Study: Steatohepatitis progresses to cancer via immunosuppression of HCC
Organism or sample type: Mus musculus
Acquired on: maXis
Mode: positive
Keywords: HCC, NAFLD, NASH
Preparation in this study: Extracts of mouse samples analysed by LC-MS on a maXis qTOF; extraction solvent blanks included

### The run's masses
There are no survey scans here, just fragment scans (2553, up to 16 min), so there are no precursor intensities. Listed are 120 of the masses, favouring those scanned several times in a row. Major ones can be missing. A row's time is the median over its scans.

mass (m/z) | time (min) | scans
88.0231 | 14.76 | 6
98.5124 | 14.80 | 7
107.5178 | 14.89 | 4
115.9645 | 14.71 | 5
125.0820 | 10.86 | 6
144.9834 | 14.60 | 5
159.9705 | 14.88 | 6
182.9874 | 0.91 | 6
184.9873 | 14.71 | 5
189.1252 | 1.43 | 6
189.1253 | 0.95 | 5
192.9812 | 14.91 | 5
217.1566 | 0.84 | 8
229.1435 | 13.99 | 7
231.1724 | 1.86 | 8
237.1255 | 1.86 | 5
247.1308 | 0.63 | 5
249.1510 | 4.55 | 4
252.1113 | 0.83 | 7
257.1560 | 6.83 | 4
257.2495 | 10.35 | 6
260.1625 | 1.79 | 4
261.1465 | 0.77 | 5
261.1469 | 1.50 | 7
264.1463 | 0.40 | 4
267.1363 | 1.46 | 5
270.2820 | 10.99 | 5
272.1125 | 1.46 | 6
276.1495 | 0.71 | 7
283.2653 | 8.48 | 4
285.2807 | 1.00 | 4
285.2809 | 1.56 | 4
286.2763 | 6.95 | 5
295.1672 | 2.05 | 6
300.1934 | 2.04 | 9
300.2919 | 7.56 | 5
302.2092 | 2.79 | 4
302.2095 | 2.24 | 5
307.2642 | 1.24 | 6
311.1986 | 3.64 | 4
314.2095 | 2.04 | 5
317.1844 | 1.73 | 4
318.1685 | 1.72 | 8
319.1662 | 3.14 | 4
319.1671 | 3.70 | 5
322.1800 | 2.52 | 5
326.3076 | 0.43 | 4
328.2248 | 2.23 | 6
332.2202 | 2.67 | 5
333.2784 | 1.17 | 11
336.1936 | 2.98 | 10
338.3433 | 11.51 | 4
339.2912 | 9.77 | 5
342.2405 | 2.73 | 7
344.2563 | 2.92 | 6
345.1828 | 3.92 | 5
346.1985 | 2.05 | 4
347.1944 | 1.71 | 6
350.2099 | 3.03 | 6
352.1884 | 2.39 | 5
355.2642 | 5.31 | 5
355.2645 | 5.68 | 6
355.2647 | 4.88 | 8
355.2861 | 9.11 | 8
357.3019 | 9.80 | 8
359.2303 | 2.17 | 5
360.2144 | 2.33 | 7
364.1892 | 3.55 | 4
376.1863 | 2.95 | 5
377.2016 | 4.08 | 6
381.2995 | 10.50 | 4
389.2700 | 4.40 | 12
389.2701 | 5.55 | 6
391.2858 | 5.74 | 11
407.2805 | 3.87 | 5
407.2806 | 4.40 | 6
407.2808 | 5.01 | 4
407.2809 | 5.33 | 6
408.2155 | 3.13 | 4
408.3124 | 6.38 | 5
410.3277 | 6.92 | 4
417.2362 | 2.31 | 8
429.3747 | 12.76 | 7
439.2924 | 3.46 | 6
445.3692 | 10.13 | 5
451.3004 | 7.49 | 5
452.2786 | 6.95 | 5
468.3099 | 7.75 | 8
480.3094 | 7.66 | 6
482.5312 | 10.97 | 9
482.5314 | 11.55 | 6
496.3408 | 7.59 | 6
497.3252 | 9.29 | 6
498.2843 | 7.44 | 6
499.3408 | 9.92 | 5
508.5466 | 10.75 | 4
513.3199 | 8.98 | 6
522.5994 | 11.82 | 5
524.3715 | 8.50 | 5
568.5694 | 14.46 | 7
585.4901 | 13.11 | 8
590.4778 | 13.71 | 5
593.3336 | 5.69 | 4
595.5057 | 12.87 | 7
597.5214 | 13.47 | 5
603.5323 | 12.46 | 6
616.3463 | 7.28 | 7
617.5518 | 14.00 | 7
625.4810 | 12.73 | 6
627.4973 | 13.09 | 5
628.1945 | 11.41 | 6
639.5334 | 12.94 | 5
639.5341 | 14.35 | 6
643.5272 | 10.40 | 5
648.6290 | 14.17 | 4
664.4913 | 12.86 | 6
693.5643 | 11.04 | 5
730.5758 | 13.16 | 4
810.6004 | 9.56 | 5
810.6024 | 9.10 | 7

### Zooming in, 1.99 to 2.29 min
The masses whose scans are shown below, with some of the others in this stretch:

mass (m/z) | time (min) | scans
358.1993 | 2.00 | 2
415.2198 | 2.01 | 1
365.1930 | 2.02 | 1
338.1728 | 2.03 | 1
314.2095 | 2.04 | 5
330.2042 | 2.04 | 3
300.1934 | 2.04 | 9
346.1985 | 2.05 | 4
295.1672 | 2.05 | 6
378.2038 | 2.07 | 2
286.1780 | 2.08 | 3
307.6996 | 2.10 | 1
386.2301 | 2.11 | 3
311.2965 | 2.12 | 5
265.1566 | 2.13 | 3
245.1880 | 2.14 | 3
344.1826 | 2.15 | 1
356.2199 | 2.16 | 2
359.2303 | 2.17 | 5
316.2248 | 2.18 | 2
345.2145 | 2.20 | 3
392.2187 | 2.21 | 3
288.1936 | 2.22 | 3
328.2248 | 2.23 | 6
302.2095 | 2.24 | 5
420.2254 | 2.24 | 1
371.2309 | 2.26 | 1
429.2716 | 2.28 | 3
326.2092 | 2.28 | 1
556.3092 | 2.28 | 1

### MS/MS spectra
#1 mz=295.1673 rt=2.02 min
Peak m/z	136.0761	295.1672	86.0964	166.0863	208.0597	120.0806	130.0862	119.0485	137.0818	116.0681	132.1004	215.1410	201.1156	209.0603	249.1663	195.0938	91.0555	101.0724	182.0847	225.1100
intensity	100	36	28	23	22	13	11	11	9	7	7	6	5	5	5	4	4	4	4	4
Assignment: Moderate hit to H-Tyr-Leu-OH, CC(C)CC(NC(=O)C(N)Cc1ccc(O)cc1)C(=O)O; C15H22N2O4 as [M+H]+. The formula is firmer than the structure.
Assigned peaks:
166.0863 C9H12NO2+
136.0761 C8H10NO+
130.0862 C6H12NO2+
120.0806 C8H10N+
119.0485 C8H7O+
91.0555 C7H7+
86.0964 C5H12N+

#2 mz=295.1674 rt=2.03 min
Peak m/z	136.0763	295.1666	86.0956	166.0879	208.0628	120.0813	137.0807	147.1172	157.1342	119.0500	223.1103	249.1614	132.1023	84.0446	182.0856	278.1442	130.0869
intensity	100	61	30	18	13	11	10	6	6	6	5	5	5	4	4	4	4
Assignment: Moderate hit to H-Tyr-Leu-OH, CC(C)CC(NC(=O)C(N)Cc1ccc(O)cc1)C(=O)O; C15H22N2O4 as [M+H]+. The formula is firmer than the structure.
Assigned peaks:
295.1666 precursor
249.1614 C14H21N2O2+
166.0879 C9H12NO2+
136.0763 C8H10NO+
132.1023 C6H14NO2+
130.0869 C6H12NO2+
120.0813 C8H10N+
119.0500 C8H7O+
86.0956 C5H12N+
84.0446 C4H6NO+

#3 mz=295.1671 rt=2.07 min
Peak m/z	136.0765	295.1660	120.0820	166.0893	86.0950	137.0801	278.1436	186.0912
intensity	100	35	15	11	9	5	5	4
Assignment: Neutral formula C15H22N2O4 ([M+H]+); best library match H-Tyr-Leu-OH, SMILES CC(C)CC(NC(=O)C(N)Cc1ccc(O)cc1)C(=O)O. Stereochemistry is not determined.
Assigned peaks:
295.1660 precursor
136.0765 C8H10NO+
120.0820 C8H10N+
86.0950 C5H12N+

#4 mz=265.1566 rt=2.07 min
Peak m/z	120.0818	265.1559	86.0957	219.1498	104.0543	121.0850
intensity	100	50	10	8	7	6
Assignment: Level 3: C14H20N2O3 | [M+H]+ | Phenylalanylvaline or isomer | CC(C)C(NC(=O)C(N)Cc1ccccc1)C(=O)O.
Assigned peaks:
265.1559 precursor
219.1498 C13H19N2O+
120.0818 C8H10N+
86.0957 C5H12N+

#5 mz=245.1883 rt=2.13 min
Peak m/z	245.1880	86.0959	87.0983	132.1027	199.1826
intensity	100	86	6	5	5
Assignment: Putatively Leucylleucine (C12H24N2O3, [M+H]+): C(C(C)C)C(NC(=O)C(N)CC(C)C)C(=O)O Could also be H-Leu-Ile-OH (CCC(C)C(NC(=O)C(N)CC(C)C)C(=O)O).
Assigned peaks:
245.1880 precursor
199.1826 C11H23N2O+
132.1027 C6H14NO2+
86.0959 C5H12N+

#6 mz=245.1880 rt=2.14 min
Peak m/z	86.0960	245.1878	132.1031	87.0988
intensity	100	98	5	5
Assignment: Likely formula C12H24N2O3 ([M+H]+, ion C12H25N2O3+).
Chance of each structure for C12H24N2O3 [M+H]+:
Isoleucylisoleucine, CCC(C)C(N)C(=O)NC(C(=O)O)C(C)CC 0.06
Leucylleucine, CC(C)CC(N)C(=O)NC(CC(C)C)C(=O)O 0.05
H-Leu-Ile-OH, CCC(C)C(NC(=O)C(N)CC(C)C)C(=O)O 0.05
H-Ile-Leu-OH, CCC(C)C(N)C(=O)NC(CC(C)C)C(=O)O 0.04
none of these 0.80
Assigned peaks:
245.1878 precursor
132.1031 C6H14NO2+
86.0960 C5H12N+

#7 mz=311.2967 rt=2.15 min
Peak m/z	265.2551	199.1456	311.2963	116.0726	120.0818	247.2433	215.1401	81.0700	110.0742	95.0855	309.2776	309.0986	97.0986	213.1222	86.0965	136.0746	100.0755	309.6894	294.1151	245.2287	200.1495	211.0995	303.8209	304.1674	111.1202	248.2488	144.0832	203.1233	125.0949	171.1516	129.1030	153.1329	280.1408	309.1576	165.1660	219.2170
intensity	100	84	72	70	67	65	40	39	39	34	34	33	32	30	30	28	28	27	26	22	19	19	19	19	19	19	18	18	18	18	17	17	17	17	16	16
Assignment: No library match. No confident formula. Losses from the precursor: C2H6O to 265.2551. By mass alone: 165.1660 C12H21+, 86.0965 C5H12N+. Often a marker: 86.0965 (leucine or isoleucine immonium); isomers are possible.

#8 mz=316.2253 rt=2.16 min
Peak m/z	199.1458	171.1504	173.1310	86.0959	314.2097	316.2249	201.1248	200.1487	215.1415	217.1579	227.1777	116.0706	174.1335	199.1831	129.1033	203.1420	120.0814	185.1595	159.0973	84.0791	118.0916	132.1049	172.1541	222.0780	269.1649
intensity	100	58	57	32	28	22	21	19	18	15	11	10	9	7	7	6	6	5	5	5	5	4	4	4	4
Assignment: Likely formula C15H29N3O4 ([M+H]+, ion C15H30N3O4+).
Assigned peaks:
316.2249 precursor
227.1777 C12H23N2O2+
215.1415 C10H19N2O3+
201.1248 C9H17N2O3+
199.1831 C11H23N2O+
199.1458 C10H19N2O2+
171.1504 C9H19N2O+
129.1033 C6H13N2O+
120.0814 C8H10N+
116.0706 C5H10NO2+
86.0959 C5H12N+

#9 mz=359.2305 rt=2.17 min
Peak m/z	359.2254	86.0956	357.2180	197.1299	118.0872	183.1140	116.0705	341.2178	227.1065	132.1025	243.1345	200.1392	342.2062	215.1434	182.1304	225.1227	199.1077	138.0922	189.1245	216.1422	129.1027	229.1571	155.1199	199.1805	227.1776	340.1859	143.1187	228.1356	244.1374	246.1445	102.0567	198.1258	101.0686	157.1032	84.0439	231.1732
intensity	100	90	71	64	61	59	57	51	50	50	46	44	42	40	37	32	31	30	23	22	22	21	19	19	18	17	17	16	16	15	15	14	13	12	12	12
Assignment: Likely formula C16H30N4O5 ([M+H]+, ion C16H31N4O5+).
Assigned peaks:
342.2062 C16H28N3O5+
341.2178 C16H29N4O4+
246.1445 C10H20N3O4+
243.1345 C11H19N2O4+
229.1571 C11H21N2O3+
228.1356 C10H18N3O3+
227.1776 C12H23N2O2+
200.1392 C9H18N3O2+
199.1805 C11H23N2O+
199.1077 C9H15N2O3+
197.1299 C10H17N2O2+
189.1245 C8H17N2O3+
183.1140 C9H15N2O2+
182.1304 C9H16N3O+
157.1032 C12H13+
155.1199 C8H15N2O+
143.1187 C7H15N2O+
138.0922 C8H12NO+
132.1025 C6H14NO2+
129.1027 C6H13N2O+
118.0872 C5H12NO2+
116.0705 C5H10NO2+
102.0567 C4H8NO2+
86.0956 C5H12N+
84.0439 C4H6NO+

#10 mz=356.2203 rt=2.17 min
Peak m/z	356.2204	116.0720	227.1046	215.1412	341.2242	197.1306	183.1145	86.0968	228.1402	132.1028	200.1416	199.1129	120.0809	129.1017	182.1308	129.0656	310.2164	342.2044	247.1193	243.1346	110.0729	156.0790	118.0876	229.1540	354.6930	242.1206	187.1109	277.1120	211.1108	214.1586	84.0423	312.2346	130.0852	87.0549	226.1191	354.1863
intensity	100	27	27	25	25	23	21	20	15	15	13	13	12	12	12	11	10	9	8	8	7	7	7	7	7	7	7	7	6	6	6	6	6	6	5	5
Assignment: Tentative composition C17H30N3O5+. This scan alone may not settle the call.
Assigned peaks:
356.2204 precursor
342.2044 C16H28N3O5+
310.2164 C16H28N3O3+
243.1346 C11H19N2O4+
242.1206 C15H16NO2+
229.1540 C11H21N2O3+
228.1402 C15H18NO+
226.1191 C10H16N3O3+
214.1586 C15H20N+
199.1129 C14H15O+
197.1306 C10H17N2O2+
183.1145 C9H15N2O2+
132.1028 C6H14NO2+
130.0852 C6H12NO2+
129.1017 C6H13N2O+
129.0656 C5H9N2O2+
120.0809 C8H10N+
118.0876 C5H12NO2+
116.0720 C5H10NO2+
87.0549 C3H7N2O+
86.0968 C5H12N+

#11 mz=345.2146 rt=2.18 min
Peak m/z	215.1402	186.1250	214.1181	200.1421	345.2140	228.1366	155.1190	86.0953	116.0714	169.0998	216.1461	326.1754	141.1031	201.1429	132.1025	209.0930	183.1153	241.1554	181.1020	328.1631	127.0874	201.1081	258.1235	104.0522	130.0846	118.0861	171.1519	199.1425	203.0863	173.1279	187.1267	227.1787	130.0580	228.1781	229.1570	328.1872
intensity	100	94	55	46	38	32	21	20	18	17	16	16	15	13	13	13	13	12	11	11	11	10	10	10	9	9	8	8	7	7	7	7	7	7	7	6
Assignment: Likely formula C15H28N4O5 ([M+H]+, ion C15H29N4O5+).
Assigned peaks:
345.2140 precursor
328.1872 C15H26N3O5+
241.1554 C12H21N2O3+
229.1570 C11H21N2O3+
228.1366 C10H18N3O3+
227.1787 C12H23N2O2+
215.1402 C10H19N2O3+
214.1181 C9H16N3O3+
199.1425 C10H19N2O2+
186.1250 C8H16N3O2+
173.1279 C8H17N2O2+
169.0998 C13H13+
155.1190 C8H15N2O+
141.1031 C7H13N2O+
132.1025 C6H14NO2+
127.0874 C6H11N2O+
118.0861 C5H12NO2+
116.0714 C5H10NO2+
86.0953 C5H12N+

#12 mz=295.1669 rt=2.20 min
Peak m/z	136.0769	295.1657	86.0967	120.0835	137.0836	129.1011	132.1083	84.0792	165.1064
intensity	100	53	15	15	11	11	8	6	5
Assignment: Likely H-Tyr-Ile-OH, CCC(C)C(NC(=O)C(N)Cc1ccc(O)cc1)C(=O)O or a close isomer (C15H22N2O4, [M+H]+).
Chance of each structure for C15H22N2O4 [M+H]+:
H-Tyr-Ile-OH, CCC(C)C(NC(=O)C(N)Cc1ccc(O)cc1)C(=O)O 0.15
H-Tyr-Leu-OH, CC(C)CC(NC(=O)C(N)Cc1ccc(O)cc1)C(=O)O 0.09
none of these 0.76
Assigned peaks:
295.1657 precursor
136.0769 C8H10NO+
129.1011 C6H13N2O+
86.0967 C5H12N+
84.0792 C5H10N+

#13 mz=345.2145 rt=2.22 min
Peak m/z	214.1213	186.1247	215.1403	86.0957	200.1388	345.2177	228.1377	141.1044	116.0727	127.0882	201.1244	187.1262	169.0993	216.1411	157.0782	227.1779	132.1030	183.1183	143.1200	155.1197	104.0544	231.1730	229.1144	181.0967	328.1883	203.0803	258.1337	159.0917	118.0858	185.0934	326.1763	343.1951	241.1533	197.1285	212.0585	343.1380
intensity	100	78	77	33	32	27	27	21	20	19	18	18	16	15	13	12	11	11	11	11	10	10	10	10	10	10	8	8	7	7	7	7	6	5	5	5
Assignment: Likely formula C15H28N4O5 ([M+H]+, ion C15H29N4O5+).
Assigned peaks:
345.2177 precursor
328.1883 C15H26N3O5+
258.1337 C12H20NO5+
231.1730 C11H23N2O3+
227.1779 C12H23N2O2+
215.1403 C10H19N2O3+
201.1244 C9H17N2O3+
200.1388 C9H18N3O2+
197.1285 C10H17N2O2+
186.1247 C8H16N3O2+
185.0934 C8H13N2O3+
181.0967 C9H13N2O2+
169.0993 C8H13N2O2+
159.0917 C10H11N2+
157.0782 C10H9N2+
155.1197 C8H15N2O+
143.1200 C7H15N2O+
141.1044 C7H13N2O+
132.1030 C6H14NO2+
127.0882 C6H11N2O+
118.0858 C5H12NO2+
116.0727 C5H10NO2+
86.0957 C5H12N+

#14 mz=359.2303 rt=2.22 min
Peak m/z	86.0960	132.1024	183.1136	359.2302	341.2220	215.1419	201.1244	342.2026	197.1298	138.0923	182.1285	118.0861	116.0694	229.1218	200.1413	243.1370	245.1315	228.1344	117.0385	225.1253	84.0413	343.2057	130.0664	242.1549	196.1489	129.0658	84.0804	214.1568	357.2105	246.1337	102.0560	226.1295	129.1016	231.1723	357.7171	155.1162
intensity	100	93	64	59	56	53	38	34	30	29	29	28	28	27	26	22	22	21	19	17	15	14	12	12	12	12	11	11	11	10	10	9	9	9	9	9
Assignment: Likely formula C16H30N4O5 ([M+H]+, ion C16H31N4O5+).
Assigned peaks:
359.2302 precursor
342.2026 C16H28N3O5+
341.2220 C16H29N4O4+
245.1315 C14H17N2O2+
231.1723 C11H23N2O3+
228.1344 C10H18N3O3+
225.1253 C11H17N2O3+
214.1568 C10H20N3O2+
201.1244 C9H17N2O3+
197.1298 C10H17N2O2+
183.1136 C9H15N2O2+
182.1285 C9H16N3O+
138.0923 C8H12NO+
132.1024 C6H14NO2+
130.0664 C9H8N+
129.1016 C6H13N2O+
129.0658 C5H9N2O2+
118.0861 C5H12NO2+
102.0560 C4H8NO2+
86.0960 C5H12N+
84.0804 C5H10N+

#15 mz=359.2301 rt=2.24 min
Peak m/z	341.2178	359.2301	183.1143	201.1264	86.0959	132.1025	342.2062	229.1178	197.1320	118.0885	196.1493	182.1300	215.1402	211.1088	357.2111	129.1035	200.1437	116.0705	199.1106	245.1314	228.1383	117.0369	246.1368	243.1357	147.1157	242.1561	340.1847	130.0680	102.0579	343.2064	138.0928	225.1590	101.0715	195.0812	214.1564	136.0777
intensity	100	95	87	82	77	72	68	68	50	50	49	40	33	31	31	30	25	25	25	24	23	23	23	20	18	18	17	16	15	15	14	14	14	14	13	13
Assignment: Likely formula C16H30N4O5 ([M+H]+, ion C16H31N4O5+).
Assigned peaks:
359.2301 precursor
342.2062 C16H28N3O5+
341.2178 C16H29N4O4+
245.1314 C14H17N2O2+
243.1357 C11H19N2O4+
229.1178 C10H17N2O4+
228.1383 C15H18NO+
215.1402 C10H19N2O3+
214.1564 C10H20N3O2+
211.1088 C10H15N2O3+
201.1264 C14H17O+
200.1437 C14H18N+
195.0812 C14H11O+
183.1143 C9H15N2O2+
182.1300 C9H16N3O+
147.1157 C11H15+
138.0928 C8H12NO+
136.0777 C8H10NO+
132.1025 C6H14NO2+
129.1035 C6H13N2O+
118.0885 C5H12NO2+
116.0705 C5H10NO2+
101.0715 C4H9N2O+
86.0959 C5H12N+

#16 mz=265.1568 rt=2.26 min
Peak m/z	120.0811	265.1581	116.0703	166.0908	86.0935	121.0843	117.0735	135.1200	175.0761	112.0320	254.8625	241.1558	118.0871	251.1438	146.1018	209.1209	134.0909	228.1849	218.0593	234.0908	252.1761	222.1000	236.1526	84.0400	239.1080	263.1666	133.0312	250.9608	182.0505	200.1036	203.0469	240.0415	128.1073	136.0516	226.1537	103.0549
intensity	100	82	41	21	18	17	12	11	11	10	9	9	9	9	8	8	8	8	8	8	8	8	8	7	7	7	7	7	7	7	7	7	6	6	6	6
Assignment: Likely formula C14H20N2O3 ([M+H]+, ion C14H21N2O3+).
Assigned peaks:
265.1581 precursor
175.0761 C11H11O2+
128.1073 C7H14NO+
120.0811 C8H10N+
118.0871 C5H12NO2+
116.0703 C5H10NO2+
103.0549 C8H7+

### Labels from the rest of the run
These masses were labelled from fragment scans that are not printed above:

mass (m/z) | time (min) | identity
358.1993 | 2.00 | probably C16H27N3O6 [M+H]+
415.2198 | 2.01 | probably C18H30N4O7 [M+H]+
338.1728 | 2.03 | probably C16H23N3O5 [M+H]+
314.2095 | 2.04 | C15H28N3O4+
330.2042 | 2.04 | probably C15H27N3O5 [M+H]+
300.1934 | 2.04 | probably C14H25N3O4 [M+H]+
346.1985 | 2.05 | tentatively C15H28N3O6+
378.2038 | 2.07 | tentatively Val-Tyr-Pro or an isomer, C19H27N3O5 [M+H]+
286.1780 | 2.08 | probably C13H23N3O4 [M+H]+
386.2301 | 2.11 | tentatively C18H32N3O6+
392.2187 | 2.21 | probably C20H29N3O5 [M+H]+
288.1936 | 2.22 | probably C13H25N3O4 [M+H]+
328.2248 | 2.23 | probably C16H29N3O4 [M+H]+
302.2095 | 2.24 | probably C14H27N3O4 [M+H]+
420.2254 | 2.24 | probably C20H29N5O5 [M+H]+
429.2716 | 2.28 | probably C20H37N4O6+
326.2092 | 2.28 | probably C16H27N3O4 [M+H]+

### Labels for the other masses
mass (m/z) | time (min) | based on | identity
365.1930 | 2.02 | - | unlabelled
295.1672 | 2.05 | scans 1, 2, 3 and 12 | putatively H-Tyr-Leu-OH or an isomer, C15H22N2O4 [M+H]+
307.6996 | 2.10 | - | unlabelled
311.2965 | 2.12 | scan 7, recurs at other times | unlabelled (perhaps background, or a peak's tail)
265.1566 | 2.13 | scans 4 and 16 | tentatively Phenylalanylvaline or an isomer, C14H20N2O3 [M+H]+
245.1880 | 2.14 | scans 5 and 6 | putatively Leucylleucine or an isomer, C12H24N2O3 [M+H]+
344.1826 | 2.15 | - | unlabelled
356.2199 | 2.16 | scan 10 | tentatively C17H30N3O5+
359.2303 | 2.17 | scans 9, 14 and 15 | probably C16H30N4O5 [M+H]+
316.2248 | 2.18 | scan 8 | probably C15H29N3O4 [M+H]+
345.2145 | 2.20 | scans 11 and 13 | probably C15H28N4O5 [M+H]+
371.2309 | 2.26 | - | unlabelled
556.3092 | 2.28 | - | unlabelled